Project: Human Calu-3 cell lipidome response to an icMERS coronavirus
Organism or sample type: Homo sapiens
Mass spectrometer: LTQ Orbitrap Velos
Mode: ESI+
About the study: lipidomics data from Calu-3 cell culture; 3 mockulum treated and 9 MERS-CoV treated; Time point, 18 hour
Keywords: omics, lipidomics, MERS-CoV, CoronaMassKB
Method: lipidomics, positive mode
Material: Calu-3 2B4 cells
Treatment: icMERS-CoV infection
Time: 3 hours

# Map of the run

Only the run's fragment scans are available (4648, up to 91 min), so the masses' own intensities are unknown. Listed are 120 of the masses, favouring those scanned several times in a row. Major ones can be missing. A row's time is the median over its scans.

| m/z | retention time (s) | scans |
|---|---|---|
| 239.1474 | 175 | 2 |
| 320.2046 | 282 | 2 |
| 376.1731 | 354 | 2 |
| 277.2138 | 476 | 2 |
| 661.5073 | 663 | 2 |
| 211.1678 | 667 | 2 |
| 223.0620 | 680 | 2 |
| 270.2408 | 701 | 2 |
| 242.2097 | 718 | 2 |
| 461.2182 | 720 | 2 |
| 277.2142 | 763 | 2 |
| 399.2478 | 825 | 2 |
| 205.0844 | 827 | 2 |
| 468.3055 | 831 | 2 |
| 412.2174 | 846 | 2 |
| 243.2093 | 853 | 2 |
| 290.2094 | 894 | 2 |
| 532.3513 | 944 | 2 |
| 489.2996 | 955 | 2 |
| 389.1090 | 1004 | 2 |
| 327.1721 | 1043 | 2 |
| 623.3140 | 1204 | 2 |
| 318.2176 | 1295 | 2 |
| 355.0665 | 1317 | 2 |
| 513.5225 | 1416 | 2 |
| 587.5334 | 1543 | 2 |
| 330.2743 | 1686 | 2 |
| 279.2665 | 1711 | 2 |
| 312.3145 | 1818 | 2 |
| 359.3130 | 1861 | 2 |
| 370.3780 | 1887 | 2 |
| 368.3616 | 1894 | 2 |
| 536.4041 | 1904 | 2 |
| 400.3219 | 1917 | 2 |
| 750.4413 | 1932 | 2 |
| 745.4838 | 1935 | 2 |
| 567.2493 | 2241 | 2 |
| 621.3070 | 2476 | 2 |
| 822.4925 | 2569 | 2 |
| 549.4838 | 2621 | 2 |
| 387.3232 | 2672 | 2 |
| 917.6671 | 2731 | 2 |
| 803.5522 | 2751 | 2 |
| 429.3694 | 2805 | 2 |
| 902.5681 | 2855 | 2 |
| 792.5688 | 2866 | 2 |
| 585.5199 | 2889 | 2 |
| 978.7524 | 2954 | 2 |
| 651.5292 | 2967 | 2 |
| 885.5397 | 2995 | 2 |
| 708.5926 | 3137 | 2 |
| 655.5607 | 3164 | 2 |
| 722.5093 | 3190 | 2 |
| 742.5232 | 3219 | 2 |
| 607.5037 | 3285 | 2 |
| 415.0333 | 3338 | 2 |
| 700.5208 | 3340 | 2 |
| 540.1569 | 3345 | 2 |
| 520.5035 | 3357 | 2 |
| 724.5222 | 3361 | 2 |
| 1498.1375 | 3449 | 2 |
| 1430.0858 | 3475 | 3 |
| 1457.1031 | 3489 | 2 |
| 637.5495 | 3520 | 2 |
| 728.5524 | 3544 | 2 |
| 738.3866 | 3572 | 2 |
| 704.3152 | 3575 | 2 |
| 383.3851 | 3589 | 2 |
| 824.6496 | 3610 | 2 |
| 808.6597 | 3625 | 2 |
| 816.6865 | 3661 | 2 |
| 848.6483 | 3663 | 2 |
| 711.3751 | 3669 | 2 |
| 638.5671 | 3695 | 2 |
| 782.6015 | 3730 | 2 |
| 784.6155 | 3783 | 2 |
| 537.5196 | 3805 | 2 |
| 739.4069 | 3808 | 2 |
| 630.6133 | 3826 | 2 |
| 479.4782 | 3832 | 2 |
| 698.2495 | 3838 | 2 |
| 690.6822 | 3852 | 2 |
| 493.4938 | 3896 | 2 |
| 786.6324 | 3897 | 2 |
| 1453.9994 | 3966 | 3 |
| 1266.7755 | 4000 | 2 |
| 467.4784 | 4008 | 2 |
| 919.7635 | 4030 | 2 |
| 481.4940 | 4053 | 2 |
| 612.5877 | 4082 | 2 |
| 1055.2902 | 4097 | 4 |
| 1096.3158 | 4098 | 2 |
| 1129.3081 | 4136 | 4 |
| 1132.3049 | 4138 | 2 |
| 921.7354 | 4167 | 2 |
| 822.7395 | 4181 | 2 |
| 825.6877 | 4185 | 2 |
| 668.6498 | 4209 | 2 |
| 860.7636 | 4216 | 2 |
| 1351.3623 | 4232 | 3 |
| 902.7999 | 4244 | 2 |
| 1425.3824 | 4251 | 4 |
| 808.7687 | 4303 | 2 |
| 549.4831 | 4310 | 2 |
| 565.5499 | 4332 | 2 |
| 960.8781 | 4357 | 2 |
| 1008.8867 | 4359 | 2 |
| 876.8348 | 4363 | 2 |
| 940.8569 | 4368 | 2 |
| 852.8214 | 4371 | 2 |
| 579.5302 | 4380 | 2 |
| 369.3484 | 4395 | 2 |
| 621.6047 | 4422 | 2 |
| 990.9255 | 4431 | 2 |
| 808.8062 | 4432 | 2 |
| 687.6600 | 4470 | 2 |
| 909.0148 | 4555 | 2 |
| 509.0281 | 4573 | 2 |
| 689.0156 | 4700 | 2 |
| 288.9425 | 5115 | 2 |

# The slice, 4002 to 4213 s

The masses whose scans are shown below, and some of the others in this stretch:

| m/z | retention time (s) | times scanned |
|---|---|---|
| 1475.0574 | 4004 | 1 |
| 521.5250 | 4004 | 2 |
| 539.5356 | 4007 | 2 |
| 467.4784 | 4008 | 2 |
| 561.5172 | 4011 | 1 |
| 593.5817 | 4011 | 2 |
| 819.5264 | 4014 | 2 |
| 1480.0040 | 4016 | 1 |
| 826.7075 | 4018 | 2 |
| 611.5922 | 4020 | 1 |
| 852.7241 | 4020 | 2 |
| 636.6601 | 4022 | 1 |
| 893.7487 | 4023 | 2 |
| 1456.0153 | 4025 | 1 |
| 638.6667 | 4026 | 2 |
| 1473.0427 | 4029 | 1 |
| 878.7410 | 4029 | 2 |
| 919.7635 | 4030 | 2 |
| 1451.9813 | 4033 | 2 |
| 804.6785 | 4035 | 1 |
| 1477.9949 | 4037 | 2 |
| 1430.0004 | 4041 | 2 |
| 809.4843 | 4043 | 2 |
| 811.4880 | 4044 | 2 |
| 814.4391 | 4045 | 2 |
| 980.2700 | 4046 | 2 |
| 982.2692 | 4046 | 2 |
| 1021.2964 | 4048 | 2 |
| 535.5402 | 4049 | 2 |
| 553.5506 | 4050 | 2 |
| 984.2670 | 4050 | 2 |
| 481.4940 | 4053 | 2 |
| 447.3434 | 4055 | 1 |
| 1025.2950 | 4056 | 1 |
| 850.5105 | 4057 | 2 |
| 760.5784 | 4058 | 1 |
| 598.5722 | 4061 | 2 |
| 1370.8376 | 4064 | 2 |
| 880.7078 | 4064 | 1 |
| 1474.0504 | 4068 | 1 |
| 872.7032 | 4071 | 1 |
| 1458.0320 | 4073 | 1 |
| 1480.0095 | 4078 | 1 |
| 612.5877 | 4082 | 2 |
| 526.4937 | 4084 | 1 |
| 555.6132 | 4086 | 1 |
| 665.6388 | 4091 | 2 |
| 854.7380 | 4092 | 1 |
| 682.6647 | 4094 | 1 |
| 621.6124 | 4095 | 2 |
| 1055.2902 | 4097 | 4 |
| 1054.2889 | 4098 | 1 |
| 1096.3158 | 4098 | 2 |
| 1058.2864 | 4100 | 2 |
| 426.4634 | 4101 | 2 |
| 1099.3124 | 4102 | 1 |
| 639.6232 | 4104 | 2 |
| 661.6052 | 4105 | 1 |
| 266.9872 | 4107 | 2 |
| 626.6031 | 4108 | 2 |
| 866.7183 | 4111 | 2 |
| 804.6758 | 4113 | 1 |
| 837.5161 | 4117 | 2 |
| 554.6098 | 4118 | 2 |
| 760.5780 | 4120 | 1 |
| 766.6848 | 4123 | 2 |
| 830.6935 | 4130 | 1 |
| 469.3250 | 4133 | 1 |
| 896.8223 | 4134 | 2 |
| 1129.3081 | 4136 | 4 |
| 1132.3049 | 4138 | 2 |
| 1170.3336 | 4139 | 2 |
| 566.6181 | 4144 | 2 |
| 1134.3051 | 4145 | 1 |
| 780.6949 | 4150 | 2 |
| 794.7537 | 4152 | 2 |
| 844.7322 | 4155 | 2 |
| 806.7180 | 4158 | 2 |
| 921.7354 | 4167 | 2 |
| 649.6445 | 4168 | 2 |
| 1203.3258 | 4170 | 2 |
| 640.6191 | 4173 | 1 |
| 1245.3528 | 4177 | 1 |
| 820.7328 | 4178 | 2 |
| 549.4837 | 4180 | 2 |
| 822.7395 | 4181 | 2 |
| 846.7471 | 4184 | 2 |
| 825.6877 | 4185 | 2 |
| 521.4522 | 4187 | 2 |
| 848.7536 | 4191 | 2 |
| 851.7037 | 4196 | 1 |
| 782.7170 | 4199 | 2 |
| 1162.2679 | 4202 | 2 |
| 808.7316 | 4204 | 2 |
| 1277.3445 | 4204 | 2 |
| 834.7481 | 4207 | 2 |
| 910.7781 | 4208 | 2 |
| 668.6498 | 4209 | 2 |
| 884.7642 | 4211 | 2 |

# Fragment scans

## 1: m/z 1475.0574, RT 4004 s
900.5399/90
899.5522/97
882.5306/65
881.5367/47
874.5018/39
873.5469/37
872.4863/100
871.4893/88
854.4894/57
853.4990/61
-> Best ion formula, uncertain: C81H154NO17P2+. Much of the strong signal is not assigned to this ion.

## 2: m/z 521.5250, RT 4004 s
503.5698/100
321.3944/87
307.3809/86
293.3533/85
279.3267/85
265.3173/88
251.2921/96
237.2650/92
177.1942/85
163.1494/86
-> Likely inorganic or metal-containing ion. A better scan would help confirm this. Estimated probability 0.78.

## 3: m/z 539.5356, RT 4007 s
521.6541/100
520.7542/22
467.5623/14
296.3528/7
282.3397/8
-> Likely inorganic or metal-containing ion. Estimated probability 0.80.

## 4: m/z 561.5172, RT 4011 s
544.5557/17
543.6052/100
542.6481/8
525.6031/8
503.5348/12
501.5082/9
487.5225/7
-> Likely inorganic or metal-containing ion. Estimated probability 0.65.

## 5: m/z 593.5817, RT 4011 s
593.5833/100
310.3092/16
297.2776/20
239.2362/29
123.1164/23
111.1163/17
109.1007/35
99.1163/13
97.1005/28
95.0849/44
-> Best ion formula, uncertain: C39H77O3+. A better scan would help confirm this. Estimated probability 0.71.
Assigned peaks:
  593.5833 C39H77O3+ (precursor)
  297.2776 C19H37O2+
  239.2362 C16H31O+
  123.1164 C9H15+
  111.1163 C8H15+
  109.1007 C8H13+
  99.1163 C7H15+
  97.1005 C7H13+
  95.0849 C7H11+

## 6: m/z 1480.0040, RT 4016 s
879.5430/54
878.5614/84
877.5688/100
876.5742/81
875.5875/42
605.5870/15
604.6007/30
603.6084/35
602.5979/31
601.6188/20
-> Best ion formula, uncertain: C81H148NaO17P2+. What was isolated is the M+2 isotope of that ion.

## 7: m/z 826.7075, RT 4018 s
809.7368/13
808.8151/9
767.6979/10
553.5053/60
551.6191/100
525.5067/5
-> Composition C49H96NO8+; not identified further. A better scan would help confirm this.

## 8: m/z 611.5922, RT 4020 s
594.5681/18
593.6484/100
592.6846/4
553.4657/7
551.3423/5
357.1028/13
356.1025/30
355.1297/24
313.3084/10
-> Best ion formula, uncertain: C39H79O4+. A better scan would help confirm this.

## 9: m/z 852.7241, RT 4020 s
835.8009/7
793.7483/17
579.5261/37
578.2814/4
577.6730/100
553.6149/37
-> Best ion formula, uncertain: C51H98NO8+. A better scan would help confirm this.

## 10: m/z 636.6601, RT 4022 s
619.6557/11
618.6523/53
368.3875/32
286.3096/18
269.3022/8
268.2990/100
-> Tentatively N-[(2S,3R)-3-hydroxyoctadecan-2-yl]tetracosanamide, CCCCCCCCCCCCCCCCCCCCCCCC(=O)NC(C)C(O)CCCCCCCCCCCCCCC or a related isomer (C42H85NO2, [M+H]+). Estimated probability 0.52.
Assigned peaks:
  618.6523 C42H84NO+ (H2O lost)
  368.3875 C24H50NO+
  286.3096 C18H40NO+
  268.2990 C18H38N+

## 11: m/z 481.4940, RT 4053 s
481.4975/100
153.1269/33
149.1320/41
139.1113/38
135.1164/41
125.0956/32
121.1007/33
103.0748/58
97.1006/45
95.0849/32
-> Best ion formula, uncertain: C32H65O2+. Estimated probability 0.81. Class: Fatty Acyls.
Assigned peaks:
  481.4975 C32H65O2+ (precursor)
  153.1269 C10H17O+
  149.1320 C11H17+
  139.1113 C9H15O+
  135.1164 C10H15+
  125.0956 C8H13O+
  121.1007 C9H13+
  103.0748 C5H11O2+
  97.1006 C7H13+
  95.0849 C7H11+

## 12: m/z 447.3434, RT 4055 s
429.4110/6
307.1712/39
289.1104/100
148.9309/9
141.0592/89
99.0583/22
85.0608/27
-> Best ion formula, uncertain: C28H47O4+. A better scan would help confirm this. Much of the strong signal is not assigned to this ion.

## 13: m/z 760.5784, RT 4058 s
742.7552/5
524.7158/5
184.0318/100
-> Composition C42H83NO8P+; not identified further. A better scan would help confirm this.

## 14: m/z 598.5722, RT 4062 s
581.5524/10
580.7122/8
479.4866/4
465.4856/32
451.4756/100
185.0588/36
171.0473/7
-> Best ion formula, uncertain: C37H76NO4+. A better scan would help confirm this.

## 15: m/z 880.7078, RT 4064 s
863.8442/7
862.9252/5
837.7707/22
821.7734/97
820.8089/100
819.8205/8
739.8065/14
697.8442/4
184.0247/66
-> Composition C50H100NNaO7P+; not identified further. Another ion of the same compound would help confirm this. Much of the strong signal is not assigned to this ion.

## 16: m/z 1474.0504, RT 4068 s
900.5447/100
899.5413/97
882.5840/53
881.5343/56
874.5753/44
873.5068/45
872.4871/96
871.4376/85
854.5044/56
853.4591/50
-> Best ion formula, uncertain: C81H152NO17P2+. What was isolated is the M+1 isotope of that ion.

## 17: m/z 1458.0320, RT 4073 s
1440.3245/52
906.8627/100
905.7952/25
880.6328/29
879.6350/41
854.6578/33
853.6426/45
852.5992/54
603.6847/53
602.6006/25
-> Best ion formula, uncertain: C81H151O17P2+. Another ion of the same compound would help confirm this. Much of the strong signal is not assigned to this ion.

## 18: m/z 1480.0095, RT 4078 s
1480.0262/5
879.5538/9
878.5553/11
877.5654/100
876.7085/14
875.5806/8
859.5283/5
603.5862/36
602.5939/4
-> Best ion formula, uncertain: C81H150NaO17P2+. A better scan would help confirm this. Much of the strong signal is not assigned to this ion.

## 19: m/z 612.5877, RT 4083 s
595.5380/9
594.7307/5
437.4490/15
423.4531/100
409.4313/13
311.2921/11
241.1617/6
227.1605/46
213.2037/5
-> C38H78NO4+; most likely C38H74O4 as [M+NH4]+. No structure assigned. Estimated probability 0.81.
Possible structures for C38H74O4 [M+NH4]+ (probability):
  0.32 Glycol distearate, CCCCCCCCCCCCCCCCCC(=O)OCCOC(=O)CCCCCCCCCCCCCCCCC
  0.68 none of these
Assigned peaks:
  423.4531 C29H59O+ (C9H19NO3 lost)
  311.2921 C20H39O2+

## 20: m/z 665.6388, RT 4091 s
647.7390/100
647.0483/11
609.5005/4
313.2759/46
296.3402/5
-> Best ion formula, uncertain: C43H85O4+. Much of the strong signal is not assigned to this ion.

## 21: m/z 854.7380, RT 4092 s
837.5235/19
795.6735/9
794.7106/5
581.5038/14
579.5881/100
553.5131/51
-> Composition C51H100NO8+; not identified further. A better scan would help confirm this.

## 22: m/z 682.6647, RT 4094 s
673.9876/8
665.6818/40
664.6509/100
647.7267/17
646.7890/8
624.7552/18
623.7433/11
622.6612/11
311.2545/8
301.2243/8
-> Best ion formula, uncertain: C43H88NO4+.

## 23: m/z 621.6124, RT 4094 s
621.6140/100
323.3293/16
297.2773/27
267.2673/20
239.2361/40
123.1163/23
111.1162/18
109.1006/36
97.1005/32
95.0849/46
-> Tentative formulas, best first: C41H81O3+, score 0.82. Top candidate: [M+H]+ of C41H80O3. If C41H81O3+: peaks explained: 323.3293 C22H43O+, 297.2773 C19H37O2+, 267.2673 C18H35O+, 239.2361 C16H31O+, 123.1163 C9H15+, 111.1162 C8H15+, 109.1006 C8H13+, 97.1005 C7H13+, 95.0849 C7H11+.

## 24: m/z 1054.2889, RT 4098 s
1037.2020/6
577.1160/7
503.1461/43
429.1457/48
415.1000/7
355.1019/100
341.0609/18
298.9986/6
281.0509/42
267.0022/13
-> Likely siloxane background ion. A better scan would help confirm this. Estimated probability 0.93.

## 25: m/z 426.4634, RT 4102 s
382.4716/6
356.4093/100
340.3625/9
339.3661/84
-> Composition C28H60NO+; not identified further. A better scan would help confirm this. Much of the strong signal is not assigned to this ion.

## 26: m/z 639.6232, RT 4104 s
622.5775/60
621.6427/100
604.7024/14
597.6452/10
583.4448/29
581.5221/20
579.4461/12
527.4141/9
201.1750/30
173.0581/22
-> Likely inorganic or metal-containing ion. Estimated probability 0.65.

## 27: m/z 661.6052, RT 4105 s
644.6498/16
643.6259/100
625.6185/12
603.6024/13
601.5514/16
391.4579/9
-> Likely inorganic or metal-containing ion. Estimated probability 0.65.

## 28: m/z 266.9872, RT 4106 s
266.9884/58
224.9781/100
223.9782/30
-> Likely inorganic or metal-containing ion. Estimated probability 0.80.

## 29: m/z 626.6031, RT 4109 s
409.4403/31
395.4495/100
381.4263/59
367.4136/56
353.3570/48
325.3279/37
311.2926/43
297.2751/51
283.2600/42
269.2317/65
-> Best ion formula, uncertain: C39H80NO4+. Much of the strong signal is not assigned to this ion.

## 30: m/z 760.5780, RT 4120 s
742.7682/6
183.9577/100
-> Composition C42H83NO8P+; not identified further. A better scan would help confirm this. Much of the strong signal is not assigned to this ion.

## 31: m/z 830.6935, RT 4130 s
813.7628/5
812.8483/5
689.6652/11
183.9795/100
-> Best ion formula, uncertain: C48H97NO7P+.

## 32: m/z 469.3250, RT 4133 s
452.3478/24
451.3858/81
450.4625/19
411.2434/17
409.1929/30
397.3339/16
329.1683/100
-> Composition C28H46NaO4+; not identified further. Another ion of the same compound would help confirm this.

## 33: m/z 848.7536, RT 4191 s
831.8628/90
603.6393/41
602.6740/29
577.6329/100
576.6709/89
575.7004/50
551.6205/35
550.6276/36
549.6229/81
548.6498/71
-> Composition C53H100NO6+; not identified further. What was isolated is the M+2 isotope of that ion.

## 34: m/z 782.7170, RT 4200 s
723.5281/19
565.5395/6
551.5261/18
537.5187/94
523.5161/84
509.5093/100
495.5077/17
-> Best ion formula, uncertain: C48H96NO6+.

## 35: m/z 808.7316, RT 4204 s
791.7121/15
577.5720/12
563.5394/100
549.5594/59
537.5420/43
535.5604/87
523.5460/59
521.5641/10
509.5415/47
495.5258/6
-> Best ion formula, uncertain: C50H98NO6+.

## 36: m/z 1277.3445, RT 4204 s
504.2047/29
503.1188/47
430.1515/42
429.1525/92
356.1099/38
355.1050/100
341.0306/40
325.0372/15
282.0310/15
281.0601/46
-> Likely siloxane background ion. A better scan would help confirm this. Estimated probability 0.93.

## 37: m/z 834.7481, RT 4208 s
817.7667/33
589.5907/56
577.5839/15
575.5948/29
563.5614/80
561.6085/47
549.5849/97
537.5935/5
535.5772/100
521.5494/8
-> Best ion formula, uncertain: C52H100NO6+. Estimated probability 0.79.
Assigned peaks:
  589.5907 C40H77O2+
  537.5935 C37H77O+
  535.5772 C37H75O+

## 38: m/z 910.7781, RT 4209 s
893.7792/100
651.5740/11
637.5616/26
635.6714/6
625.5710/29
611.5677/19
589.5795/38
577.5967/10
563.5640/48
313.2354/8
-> Best ion formula, uncertain: C58H104NO6+. Estimated probability 0.79.
Assigned peaks:
  893.7792 C58H103NO5+•
  313.2354 C18H33O4+

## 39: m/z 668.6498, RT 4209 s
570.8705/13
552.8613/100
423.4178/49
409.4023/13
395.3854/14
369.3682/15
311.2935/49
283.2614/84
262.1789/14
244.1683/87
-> C42H86NO4+; most likely C42H82O4 as [M+NH4]+. No structure assigned. Estimated probability 0.88.
Assigned peaks:
  423.4178 C28H55O2+
  409.4023 C27H53O2+
  395.3854 C26H51O2+
  311.2935 C20H39O2+
  283.2614 C18H35O2+

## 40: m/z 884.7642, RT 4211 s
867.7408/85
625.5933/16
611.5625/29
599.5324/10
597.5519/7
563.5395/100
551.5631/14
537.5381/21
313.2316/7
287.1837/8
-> Best ion formula, uncertain: C56H102NO6+. A better scan would help confirm this. Estimated probability 0.78.
Assigned peaks:
  867.7408 C56H99O6+ (NH3 lost)
  611.5625 C41H73NO2+•
  563.5395 C37H71O3+
  537.5381 C39H69+
  287.1837 C15H27O5+

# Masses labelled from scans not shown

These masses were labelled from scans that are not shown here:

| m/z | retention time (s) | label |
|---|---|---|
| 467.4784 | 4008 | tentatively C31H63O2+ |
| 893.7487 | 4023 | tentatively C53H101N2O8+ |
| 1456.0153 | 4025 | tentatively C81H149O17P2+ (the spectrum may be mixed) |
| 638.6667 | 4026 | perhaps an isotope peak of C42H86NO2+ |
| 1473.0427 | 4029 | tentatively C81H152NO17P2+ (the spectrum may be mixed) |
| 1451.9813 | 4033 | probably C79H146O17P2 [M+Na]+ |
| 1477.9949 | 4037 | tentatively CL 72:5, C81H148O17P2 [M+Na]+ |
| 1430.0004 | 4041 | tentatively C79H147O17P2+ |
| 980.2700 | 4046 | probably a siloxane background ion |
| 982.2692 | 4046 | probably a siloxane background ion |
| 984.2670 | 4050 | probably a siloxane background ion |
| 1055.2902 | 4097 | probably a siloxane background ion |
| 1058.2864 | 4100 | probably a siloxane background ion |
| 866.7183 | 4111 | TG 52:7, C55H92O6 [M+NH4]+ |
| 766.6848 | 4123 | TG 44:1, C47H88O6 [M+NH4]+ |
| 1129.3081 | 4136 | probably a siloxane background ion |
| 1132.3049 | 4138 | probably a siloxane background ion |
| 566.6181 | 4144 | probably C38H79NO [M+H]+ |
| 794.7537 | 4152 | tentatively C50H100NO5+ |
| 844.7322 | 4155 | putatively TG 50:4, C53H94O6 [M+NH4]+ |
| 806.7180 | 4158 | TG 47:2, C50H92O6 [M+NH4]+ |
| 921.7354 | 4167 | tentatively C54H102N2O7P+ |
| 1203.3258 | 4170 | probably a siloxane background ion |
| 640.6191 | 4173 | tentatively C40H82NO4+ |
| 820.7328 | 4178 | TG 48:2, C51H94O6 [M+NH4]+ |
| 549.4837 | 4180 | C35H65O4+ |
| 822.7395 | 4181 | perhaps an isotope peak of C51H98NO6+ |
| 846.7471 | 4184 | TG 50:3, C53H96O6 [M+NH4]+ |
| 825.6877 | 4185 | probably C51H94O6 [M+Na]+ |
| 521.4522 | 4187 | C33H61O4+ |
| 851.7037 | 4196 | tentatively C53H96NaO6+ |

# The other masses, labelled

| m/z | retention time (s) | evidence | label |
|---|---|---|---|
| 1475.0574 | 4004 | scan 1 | tentatively C81H154NO17P2+ (the spectrum may be mixed) |
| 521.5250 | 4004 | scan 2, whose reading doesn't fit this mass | unassigned |
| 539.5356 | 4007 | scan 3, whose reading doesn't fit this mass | unassigned |
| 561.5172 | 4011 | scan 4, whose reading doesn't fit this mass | unassigned |
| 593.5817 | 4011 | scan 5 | tentatively C39H77O3+ |
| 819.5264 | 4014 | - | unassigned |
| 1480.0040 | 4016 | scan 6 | perhaps an isotope peak of C81H148NaO17P2+ |
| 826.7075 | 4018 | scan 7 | probably C49H96NO8+ |
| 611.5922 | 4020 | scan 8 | tentatively C39H79O4+ |
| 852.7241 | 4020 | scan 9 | tentatively C51H98NO8+ |
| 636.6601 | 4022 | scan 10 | tentatively N-[(2S,3R)-3-hydroxyoctadecan-2-yl]tetracosanamide or an isomer, C42H85NO2 [M+H]+ |
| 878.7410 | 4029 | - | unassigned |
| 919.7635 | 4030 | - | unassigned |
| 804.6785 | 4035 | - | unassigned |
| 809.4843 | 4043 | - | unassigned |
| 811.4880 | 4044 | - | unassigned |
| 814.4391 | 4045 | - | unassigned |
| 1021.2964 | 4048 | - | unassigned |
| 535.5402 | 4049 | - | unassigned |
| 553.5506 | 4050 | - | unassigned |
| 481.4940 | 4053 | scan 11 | tentatively C32H65O2+ |
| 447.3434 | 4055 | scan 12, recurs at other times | tentatively C28H47O4+ (the spectrum may be mixed) (perhaps background, or a peak's tail) |
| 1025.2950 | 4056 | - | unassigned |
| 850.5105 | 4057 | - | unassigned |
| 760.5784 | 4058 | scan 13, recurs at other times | probably C42H83NO8P+ (perhaps background, or a peak's tail) |
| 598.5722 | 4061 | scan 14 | tentatively C37H76NO4+ |
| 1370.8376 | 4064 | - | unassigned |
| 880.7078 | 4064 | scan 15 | probably C50H100NNaO7P+ (the spectrum may be mixed) |
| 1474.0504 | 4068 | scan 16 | perhaps an isotope peak of C81H152NO17P2+ |
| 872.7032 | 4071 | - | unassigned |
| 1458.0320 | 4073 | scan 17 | tentatively C81H151O17P2+ (the spectrum may be mixed) |
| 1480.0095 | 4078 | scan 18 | tentatively C81H150NaO17P2+ (the spectrum may be mixed) |
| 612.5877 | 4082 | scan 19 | probably C38H74O4 [M+NH4]+ |
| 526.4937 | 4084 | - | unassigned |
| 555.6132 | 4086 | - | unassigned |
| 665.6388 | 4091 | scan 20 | tentatively C43H85O4+ (the spectrum may be mixed) |
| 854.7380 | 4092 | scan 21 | probably C51H100NO8+ |
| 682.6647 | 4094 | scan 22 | tentatively C43H88NO4+ |
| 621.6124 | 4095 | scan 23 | unassigned |
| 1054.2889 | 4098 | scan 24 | probably a siloxane background ion |
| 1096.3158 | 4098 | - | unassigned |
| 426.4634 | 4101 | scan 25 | probably C28H60NO+ (the spectrum may be mixed) |
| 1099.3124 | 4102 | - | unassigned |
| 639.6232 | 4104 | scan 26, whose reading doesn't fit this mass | unassigned |
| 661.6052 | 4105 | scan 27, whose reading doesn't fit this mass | unassigned |
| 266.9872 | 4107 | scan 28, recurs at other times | probably an inorganic or metal-containing ion (perhaps background, or a peak's tail) |
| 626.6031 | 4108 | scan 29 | tentatively C39H80NO4+ (the spectrum may be mixed) |
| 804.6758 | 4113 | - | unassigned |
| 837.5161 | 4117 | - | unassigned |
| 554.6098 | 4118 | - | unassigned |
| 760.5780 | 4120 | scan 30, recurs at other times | probably C42H83NO8P+ (the spectrum may be mixed) (perhaps background, or a peak's tail) |
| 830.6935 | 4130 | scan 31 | tentatively C48H97NO7P+ |
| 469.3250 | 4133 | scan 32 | probably C28H46NaO4+ |
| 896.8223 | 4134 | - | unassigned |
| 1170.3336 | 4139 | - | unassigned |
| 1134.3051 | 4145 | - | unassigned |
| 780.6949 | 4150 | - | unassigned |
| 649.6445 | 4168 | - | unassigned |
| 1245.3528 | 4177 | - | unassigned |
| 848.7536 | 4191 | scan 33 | perhaps an isotope peak of C53H100NO6+ |
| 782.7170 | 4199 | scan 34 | tentatively C48H96NO6+ |
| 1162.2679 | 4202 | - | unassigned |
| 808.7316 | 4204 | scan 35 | tentatively C50H98NO6+ |
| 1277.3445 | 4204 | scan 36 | probably a siloxane background ion |
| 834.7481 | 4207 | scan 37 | tentatively C52H100NO6+ |
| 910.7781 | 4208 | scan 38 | tentatively C58H104NO6+ |
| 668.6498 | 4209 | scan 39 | probably C42H82O4 [M+NH4]+ |
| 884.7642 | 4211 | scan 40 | tentatively C56H102NO6+ |